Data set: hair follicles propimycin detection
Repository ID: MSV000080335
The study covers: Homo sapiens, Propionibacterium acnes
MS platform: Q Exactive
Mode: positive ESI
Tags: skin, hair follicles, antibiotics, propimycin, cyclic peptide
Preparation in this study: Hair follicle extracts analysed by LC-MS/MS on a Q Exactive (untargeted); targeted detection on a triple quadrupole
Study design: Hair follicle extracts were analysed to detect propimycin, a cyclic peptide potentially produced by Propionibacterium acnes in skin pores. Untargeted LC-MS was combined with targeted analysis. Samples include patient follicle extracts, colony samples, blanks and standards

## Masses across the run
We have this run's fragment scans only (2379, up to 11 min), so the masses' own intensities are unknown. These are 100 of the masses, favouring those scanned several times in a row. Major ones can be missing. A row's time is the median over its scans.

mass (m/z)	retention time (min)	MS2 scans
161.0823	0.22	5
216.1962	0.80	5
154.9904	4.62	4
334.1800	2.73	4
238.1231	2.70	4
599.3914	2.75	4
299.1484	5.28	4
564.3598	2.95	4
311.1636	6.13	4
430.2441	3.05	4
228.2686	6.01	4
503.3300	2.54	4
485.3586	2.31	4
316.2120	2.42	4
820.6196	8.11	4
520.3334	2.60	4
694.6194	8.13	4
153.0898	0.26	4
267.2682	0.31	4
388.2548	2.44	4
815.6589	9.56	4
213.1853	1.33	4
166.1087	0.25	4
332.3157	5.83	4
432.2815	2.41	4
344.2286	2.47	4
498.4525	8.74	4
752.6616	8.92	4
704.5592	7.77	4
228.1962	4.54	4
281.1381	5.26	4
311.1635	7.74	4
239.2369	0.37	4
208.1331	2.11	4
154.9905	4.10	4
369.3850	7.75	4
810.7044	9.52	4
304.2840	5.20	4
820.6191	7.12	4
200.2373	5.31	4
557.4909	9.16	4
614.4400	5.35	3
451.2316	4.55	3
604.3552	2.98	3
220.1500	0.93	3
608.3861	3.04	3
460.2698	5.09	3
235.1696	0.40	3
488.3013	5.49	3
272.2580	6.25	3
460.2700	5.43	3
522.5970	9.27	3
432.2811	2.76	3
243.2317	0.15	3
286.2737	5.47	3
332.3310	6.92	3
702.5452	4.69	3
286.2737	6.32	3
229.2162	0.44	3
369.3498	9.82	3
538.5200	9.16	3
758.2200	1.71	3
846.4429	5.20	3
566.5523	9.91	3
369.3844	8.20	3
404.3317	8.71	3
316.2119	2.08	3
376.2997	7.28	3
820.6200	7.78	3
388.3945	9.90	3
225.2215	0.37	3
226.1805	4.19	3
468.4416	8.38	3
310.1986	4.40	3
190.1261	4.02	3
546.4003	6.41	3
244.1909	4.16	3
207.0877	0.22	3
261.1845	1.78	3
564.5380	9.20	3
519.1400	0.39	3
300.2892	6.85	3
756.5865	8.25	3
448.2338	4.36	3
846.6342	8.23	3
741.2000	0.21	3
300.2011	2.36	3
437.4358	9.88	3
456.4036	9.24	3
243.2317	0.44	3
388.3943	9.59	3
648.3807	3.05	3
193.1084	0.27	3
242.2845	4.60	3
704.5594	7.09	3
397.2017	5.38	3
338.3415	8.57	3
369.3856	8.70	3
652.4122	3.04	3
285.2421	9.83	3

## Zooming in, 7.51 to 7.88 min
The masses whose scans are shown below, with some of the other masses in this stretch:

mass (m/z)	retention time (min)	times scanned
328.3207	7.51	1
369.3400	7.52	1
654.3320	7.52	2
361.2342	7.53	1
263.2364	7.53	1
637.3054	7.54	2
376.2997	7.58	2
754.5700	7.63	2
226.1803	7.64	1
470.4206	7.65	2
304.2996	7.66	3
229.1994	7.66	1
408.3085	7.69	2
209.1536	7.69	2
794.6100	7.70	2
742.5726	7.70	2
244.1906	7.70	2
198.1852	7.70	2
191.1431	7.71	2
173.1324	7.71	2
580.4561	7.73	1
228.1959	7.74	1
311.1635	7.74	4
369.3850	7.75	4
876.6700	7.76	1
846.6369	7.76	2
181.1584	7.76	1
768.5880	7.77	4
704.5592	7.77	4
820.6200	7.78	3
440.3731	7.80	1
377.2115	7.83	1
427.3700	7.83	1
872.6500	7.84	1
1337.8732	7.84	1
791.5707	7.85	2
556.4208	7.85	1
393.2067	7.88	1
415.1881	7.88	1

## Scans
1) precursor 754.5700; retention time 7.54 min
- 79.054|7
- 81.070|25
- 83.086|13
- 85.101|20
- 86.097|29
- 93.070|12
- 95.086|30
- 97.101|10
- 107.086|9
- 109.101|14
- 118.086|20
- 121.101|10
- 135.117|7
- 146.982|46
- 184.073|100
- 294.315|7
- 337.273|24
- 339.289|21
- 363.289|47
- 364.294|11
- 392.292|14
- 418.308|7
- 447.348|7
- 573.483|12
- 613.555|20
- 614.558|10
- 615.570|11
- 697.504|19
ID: Ion formula probably C43H81NO7P+. Confidence 0.56.
Assigned peaks: m/z 79.054 C6H7+ | m/z 81.070 C6H9+ | m/z 83.086 C6H11+ | m/z 85.101 C6H13+ | m/z 86.097 C5H12N+ | m/z 93.070 C7H9+ | m/z 95.086 C7H11+ | m/z 97.101 C7H13+ | m/z 107.086 C8H11+ | m/z 109.101 C8H13+ | m/z 118.086 C5H12NO2+ | m/z 121.101 C9H13+ | m/z 135.117 C10H15+ | m/z 184.073 C5H15NO4P+ | m/z 294.315 C20H40N+ | m/z 337.273 C21H37O3+ | m/z 339.289 C21H39O3+ | m/z 363.289 C23H39O3+ | m/z 392.292 C20H43NO4P+ | m/z 418.308 C22H45NO4P+ | m/z 447.348 C28H47O4+ | m/z 613.555 C41H73O3+ | m/z 615.570 C41H75O3+ | m/z 697.504 C39H72NO7P+•

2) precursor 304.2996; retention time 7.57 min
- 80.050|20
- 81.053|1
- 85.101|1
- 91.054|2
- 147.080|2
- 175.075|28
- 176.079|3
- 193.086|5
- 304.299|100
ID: Composition C21H38N+; not identified further.

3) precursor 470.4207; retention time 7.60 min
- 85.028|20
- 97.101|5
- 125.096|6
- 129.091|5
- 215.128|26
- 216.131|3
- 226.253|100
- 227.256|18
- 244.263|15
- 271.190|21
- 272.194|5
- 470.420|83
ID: C28H56NO4+; most likely C28H55NO4 as [M+H]+. No structure assigned. Confidence 0.87. Class: Fatty Acyls.
Assigned peaks: m/z 85.028 C4H5O2+ | m/z 97.101 C7H13+ | m/z 125.096 C8H13O+ | m/z 129.091 C7H13O2+ | m/z 215.128 C11H19O4+ | m/z 226.253 C15H32N+ | m/z 244.263 C15H34NO+ | m/z 271.190 C15H27O4+ | m/z 470.420 precursor

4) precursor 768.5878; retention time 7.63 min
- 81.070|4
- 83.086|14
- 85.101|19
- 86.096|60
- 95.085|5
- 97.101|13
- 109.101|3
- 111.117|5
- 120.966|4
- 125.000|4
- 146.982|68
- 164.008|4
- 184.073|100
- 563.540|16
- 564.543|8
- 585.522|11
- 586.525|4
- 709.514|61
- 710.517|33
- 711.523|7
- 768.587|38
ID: Ion formula probably C42H84NNaO7P+. Confidence 0.85. Class: Glycerophospholipids.
Assigned peaks: m/z 83.086 C6H11+ | m/z 85.101 C6H13+ | m/z 86.096 C5H12N+ | m/z 95.085 C7H11+ | m/z 97.101 C7H13+ | m/z 111.117 C8H15+ | m/z 146.982 C2H5NaO4P+ | m/z 709.514 C39H75NaO7P+ | m/z 768.587 precursor

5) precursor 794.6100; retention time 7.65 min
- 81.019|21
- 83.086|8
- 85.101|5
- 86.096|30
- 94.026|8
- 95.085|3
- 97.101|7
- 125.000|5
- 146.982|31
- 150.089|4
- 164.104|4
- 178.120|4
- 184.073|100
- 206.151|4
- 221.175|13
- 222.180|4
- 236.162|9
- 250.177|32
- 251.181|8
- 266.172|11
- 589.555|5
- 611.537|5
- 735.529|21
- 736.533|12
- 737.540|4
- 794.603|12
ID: Tentatively the lipid PC O-38:5 (C46H84NO7P, [M+H]+). Confidence 0.58.
Assigned peaks: m/z 83.086 C6H11+ | m/z 85.101 C6H13+ | m/z 86.096 C5H12N+ | m/z 97.101 C7H13+ | m/z 125.000 C2H6O4P+ | m/z 184.073 C5H15NO4P+ | m/z 221.175 C11H25O4+ | m/z 589.555 C39H73O3+ | m/z 611.537 C41H71O3+ | m/z 735.529 C43H76O7P+ | m/z 794.603 precursor

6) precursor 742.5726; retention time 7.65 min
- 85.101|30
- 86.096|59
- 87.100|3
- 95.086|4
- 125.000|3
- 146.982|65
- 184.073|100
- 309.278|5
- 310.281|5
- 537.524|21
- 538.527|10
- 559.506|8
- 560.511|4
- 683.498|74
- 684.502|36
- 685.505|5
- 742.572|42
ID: Probably PC O-34:3, C42H80NO7P, as [M+H]+. Confidence 0.73.
Assigned peaks: m/z 85.101 C6H13+ | m/z 86.096 C5H12N+ | m/z 184.073 C5H15NO4P+ | m/z 309.278 C20H37O2+ | m/z 537.524 C35H69O3+ | m/z 559.506 C37H67O3+ | m/z 683.498 C39H72O7P+ | m/z 742.572 precursor

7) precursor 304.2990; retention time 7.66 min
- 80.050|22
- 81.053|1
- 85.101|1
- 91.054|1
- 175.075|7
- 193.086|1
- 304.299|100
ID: [M]+ of C21H38N; probably Cetylpyridinium, CCCCCCCCCCCCCCCC[n+]1ccccc1 or a near isomer. Confidence 0.84. Class: Pyridines and derivatives.
Assigned peaks: m/z 80.050 C5H6N+ | m/z 304.299 precursor

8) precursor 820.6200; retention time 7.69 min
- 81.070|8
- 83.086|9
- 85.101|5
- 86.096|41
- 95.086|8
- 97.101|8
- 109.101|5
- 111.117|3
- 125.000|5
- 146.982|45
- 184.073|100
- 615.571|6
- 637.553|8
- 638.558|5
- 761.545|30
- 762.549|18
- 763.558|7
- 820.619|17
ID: Losses from the precursor: C3H9N to 761.545. By mass alone: 97.101 C7H13+, 95.086 C7H11+, 86.096 C5H12N+, 85.101 C6H13+, 83.086 C6H11+, 81.070 C6H9+.

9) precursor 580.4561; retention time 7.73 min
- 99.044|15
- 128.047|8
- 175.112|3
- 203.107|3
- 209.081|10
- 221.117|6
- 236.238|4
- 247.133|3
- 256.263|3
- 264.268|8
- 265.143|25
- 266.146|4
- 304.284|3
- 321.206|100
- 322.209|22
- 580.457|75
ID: Formula candidates: C34H62NO6+ 0.58. If C34H62NO6+: fragment formulas: 321.206 C19H29O4+, 265.143 C15H21O4+, 264.268 C18H34N+, 221.117 C13H17O3+, 209.081 C11H13O4+, 99.044 C5H7O2+.

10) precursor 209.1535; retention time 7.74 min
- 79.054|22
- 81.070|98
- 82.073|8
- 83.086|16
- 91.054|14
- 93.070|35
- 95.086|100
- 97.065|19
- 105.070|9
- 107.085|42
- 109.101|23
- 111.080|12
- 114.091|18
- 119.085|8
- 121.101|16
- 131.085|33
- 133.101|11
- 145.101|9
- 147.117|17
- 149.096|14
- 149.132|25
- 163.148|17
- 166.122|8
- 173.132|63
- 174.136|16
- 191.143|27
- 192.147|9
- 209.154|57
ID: Composition C13H21O2+; not identified further. Confidence 1.00.
Assigned peaks: m/z 79.054 C6H7+ | m/z 81.070 C6H9+ | m/z 83.086 C6H11+ | m/z 91.054 C7H7+ | m/z 93.070 C7H9+ | m/z 95.086 C7H11+ | m/z 97.065 C6H9O+ | m/z 105.070 C8H9+ | m/z 107.085 C8H11+ | m/z 109.101 C8H13+ | m/z 111.080 C7H11O+ | m/z 119.085 C9H11+ | m/z 121.101 C9H13+ | m/z 131.085 C10H11+ | m/z 133.101 C10H13+ | m/z 145.101 C11H13+ | m/z 147.117 C11H15+ | m/z 149.096 C10H13O+ | m/z 149.132 C11H17+ | m/z 163.148 C12H19+ | m/z 173.132 C13H17+ | m/z 191.143 C13H19O+ | m/z 209.154 precursor

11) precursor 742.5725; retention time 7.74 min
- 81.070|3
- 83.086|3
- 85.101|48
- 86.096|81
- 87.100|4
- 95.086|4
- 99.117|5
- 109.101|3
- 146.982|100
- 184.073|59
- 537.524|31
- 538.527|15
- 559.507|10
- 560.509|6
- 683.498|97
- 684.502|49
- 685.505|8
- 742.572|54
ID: Ion formula probably C42H81NO7P+. Confidence 0.77. Class: Glycerophospholipids.
Assigned peaks: m/z 85.101 C6H13+ | m/z 86.096 C5H12N+ | m/z 95.086 C7H11+ | m/z 99.117 C7H15+ | m/z 184.073 C5H15NO4P+ | m/z 537.524 C35H69O3+ | m/z 559.507 C37H67O3+ | m/z 683.498 C39H72O7P+ | m/z 742.572 precursor

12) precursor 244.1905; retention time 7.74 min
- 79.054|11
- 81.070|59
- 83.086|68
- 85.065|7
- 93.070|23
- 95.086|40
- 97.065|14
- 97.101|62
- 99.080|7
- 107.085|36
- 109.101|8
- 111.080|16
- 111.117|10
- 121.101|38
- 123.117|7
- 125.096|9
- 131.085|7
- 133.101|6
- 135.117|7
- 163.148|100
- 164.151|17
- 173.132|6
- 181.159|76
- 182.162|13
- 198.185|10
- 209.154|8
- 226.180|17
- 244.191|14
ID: Composition C13H26NO3+; not identified further. Confidence 1.00.
Assigned peaks: m/z 79.054 C6H7+ | m/z 81.070 C6H9+ | m/z 83.086 C6H11+ | m/z 85.065 C5H9O+ | m/z 93.070 C7H9+ | m/z 95.086 C7H11+ | m/z 97.065 C6H9O+ | m/z 97.101 C7H13+ | m/z 99.080 C6H11O+ | m/z 107.085 C8H11+ | m/z 109.101 C8H13+ | m/z 111.080 C7H11O+ | m/z 111.117 C8H15+ | m/z 121.101 C9H13+ | m/z 123.117 C9H15+ | m/z 125.096 C8H13O+ | m/z 131.085 C10H11+ | m/z 133.101 C10H13+ | m/z 135.117 C10H15+ | m/z 163.148 C12H19+ | m/z 173.132 C13H17+ | m/z 181.159 C12H21O+ | m/z 198.185 C12H24NO+ | m/z 209.154 C13H21O2+ | m/z 226.180 C13H24NO2+ | m/z 244.191 precursor

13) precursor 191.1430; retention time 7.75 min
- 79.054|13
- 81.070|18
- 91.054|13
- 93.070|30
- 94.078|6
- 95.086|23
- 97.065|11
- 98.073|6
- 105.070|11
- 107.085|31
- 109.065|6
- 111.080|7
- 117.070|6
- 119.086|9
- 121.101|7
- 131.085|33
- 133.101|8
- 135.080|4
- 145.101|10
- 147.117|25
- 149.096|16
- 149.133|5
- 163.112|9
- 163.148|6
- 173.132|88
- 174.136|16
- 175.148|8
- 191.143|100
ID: Composition C13H19O+; not identified further. Confidence 1.00.
Assigned peaks: m/z 79.054 C6H7+ | m/z 81.070 C6H9+ | m/z 91.054 C7H7+ | m/z 93.070 C7H9+ | m/z 95.086 C7H11+ | m/z 97.065 C6H9O+ | m/z 105.070 C8H9+ | m/z 107.085 C8H11+ | m/z 109.065 C7H9O+ | m/z 111.080 C7H11O+ | m/z 117.070 C9H9+ | m/z 119.086 C9H11+ | m/z 121.101 C9H13+ | m/z 131.085 C10H11+ | m/z 133.101 C10H13+ | m/z 135.080 C9H11O+ | m/z 145.101 C11H13+ | m/z 147.117 C11H15+ | m/z 149.096 C10H13O+ | m/z 149.133 C11H17+ | m/z 163.112 C11H15O+ | m/z 163.148 C12H19+ | m/z 173.132 C13H17+ | m/z 191.143 precursor

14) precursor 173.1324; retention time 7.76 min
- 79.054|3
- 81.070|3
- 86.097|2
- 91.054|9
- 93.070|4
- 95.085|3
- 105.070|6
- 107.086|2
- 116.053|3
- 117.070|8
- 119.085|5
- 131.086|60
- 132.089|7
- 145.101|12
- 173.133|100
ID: Composition C13H17+; not identified further. Confidence 0.99.
Assigned peaks: m/z 79.054 C6H7+ | m/z 81.070 C6H9+ | m/z 91.054 C7H7+ | m/z 93.070 C7H9+ | m/z 95.085 C7H11+ | m/z 105.070 C8H9+ | m/z 117.070 C9H9+ | m/z 119.085 C9H11+ | m/z 131.086 C10H11+ | m/z 145.101 C11H13+ | m/z 173.133 precursor

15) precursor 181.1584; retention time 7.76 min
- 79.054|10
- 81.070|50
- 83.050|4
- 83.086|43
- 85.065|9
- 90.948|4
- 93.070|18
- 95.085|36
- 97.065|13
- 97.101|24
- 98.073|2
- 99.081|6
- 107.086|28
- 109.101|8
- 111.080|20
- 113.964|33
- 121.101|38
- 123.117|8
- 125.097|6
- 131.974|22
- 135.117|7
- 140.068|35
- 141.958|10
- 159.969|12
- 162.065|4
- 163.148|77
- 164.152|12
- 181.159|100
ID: Composition C12H21O+; not identified further. Confidence 1.00.
Assigned peaks: m/z 79.054 C6H7+ | m/z 81.070 C6H9+ | m/z 83.050 C5H7O+ | m/z 83.086 C6H11+ | m/z 85.065 C5H9O+ | m/z 93.070 C7H9+ | m/z 95.085 C7H11+ | m/z 97.065 C6H9O+ | m/z 97.101 C7H13+ | m/z 99.081 C6H11O+ | m/z 107.086 C8H11+ | m/z 109.101 C8H13+ | m/z 111.080 C7H11O+ | m/z 121.101 C9H13+ | m/z 123.117 C9H15+ | m/z 135.117 C10H15+ | m/z 163.148 C12H19+ | m/z 181.159 precursor

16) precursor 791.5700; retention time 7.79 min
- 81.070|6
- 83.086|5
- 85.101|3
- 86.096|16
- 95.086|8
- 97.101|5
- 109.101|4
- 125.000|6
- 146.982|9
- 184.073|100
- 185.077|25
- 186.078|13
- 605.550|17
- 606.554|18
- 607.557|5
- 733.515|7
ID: By mass alone: 95.086 C7H11+, 86.096 C5H12N+, 83.086 C6H11+, 81.070 C6H9+.

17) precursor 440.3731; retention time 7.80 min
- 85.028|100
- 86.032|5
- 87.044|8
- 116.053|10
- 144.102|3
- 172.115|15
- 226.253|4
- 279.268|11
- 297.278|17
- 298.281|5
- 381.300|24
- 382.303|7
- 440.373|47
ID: CAR 19:1, C26H49NO4, [M+H]+; acylcarnitine by its class-specific fragments.
Assigned peaks: m/z 85.028 C4H5O2+ | m/z 87.044 C4H7O2+ | m/z 279.268 C19H35O+ | m/z 297.278 C19H37O2+ | m/z 381.300 C23H41O4+ | m/z 440.373 precursor

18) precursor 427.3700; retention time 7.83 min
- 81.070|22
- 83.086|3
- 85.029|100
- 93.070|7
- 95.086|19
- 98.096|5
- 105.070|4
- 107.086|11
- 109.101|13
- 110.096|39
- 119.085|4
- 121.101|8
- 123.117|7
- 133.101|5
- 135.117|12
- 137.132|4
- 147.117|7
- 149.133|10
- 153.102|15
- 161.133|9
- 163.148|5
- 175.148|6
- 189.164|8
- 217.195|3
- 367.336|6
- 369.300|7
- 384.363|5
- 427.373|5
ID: By mass alone: 161.133 C12H17+, 149.133 C11H17+, 147.117 C11H15+, 135.117 C10H15+, 123.117 C9H15+, 121.101 C9H13+, 110.096 C7H12N+, 109.101 C8H13+, 107.086 C8H11+, 95.086 C7H11+, 93.070 C7H9+, 85.029 C4H5O2+, 81.070 C6H9+.

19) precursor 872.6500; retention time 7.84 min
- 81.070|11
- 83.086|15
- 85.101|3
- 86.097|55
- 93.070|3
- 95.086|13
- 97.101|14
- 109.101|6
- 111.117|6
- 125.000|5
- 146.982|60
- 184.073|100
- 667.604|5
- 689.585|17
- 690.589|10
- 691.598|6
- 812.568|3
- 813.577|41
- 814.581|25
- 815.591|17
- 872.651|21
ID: Losses from the precursor: C3H9N to 813.577. By mass alone: 111.117 C8H15+, 109.101 C8H13+, 97.101 C7H13+, 95.086 C7H11+, 86.097 C5H12N+, 83.086 C6H11+, 81.070 C6H9+.

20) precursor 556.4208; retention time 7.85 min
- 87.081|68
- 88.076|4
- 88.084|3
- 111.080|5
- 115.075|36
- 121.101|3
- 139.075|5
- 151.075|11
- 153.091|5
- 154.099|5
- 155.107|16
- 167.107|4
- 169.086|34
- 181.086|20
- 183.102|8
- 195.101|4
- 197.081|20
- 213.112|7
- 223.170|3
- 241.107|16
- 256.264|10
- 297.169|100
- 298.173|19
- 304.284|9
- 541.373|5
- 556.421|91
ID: Ion formula probably C31H58NO7+. Confidence 0.64.
Assigned peaks: m/z 87.081 C5H11O+ | m/z 111.080 C7H11O+ | m/z 115.075 C6H11O2+ | m/z 139.075 C8H11O2+ | m/z 151.075 C9H11O2+ | m/z 153.091 C9H13O2+ | m/z 155.107 C9H15O2+ | m/z 169.086 C9H13O3+ | m/z 181.086 C10H13O3+ | m/z 183.102 C10H15O3+ | m/z 195.101 C11H15O3+ | m/z 197.081 C10H13O4+ | m/z 213.112 C11H17O4+ | m/z 241.107 C12H17O5+ | m/z 256.264 C16H34NO+ | m/z 297.169 C16H25O5+ | m/z 304.284 C17H38NO3+ | m/z 556.421 precursor

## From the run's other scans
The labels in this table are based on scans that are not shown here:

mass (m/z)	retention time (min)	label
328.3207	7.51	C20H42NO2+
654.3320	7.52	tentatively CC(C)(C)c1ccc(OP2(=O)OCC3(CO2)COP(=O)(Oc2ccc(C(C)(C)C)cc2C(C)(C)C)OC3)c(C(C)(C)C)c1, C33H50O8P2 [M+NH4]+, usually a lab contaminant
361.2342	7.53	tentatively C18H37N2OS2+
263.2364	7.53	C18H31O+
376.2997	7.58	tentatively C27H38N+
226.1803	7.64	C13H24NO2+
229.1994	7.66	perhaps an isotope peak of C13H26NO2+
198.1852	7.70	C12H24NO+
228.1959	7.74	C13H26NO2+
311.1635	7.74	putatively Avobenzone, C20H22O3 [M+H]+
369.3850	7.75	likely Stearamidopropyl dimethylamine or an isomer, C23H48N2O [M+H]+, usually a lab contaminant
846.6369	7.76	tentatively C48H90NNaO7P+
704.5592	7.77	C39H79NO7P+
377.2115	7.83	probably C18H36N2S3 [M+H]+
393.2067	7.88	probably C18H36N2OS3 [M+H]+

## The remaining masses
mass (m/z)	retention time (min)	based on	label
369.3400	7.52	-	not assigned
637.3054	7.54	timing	probably [M+H]+ of the molecule that gives 654.3320 (C33H50O8P2), usually a lab contaminant
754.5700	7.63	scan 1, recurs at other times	tentatively C43H81NO7P+ (perhaps background, or a peak's tail)
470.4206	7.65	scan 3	probably C28H55NO4 [M+H]+
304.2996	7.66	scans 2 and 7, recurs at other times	likely Cetylpyridinium or an isomer, C21H38N [M]+, usually a lab contaminant (perhaps background, or a peak's tail)
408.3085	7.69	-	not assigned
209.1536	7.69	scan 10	C13H21O2+
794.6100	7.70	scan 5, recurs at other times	tentatively PC O-38:5, C46H84NO7P [M+H]+ (perhaps background, or a peak's tail)
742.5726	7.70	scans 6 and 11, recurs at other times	likely PC O-34:3, C42H80NO7P [M+H]+ (perhaps background, or a peak's tail)
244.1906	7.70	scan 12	C13H26NO3+
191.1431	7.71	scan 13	C13H19O+
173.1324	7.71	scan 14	C13H17+
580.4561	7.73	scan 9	not assigned
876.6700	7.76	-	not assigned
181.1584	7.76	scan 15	C12H21O+
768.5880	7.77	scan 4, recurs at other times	tentatively C42H84NNaO7P+ (perhaps background, or a peak's tail)
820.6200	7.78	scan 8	not assigned
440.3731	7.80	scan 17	CAR 19:1, C26H49NO4 [M+H]+
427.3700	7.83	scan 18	not assigned
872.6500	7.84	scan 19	not assigned
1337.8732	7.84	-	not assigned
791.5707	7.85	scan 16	not assigned
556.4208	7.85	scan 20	tentatively C31H58NO7+
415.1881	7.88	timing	probably [M+Na]+ of the molecule that gives 393.2067 (C18H36N2OS3)

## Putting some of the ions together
- At 7.52 min, 2 masses probably come from one molecule, tentatively CC(C)(C)c1ccc(OP2(=O)OCC3(CO2)COP(=O)(Oc2ccc(C(C)(C)C)cc2C(C)(C)C)OC3)c(C(C)(C)C)c1 (C33H50O8P2), usually a lab contaminant: 654.3320 [M+NH4]+ and 637.3054 [M+H]+.
- At 7.88 min, 2 masses probably come from one molecule, C18H36N2OS3: 393.2067 [M+H]+ and 415.1881 [M+Na]+.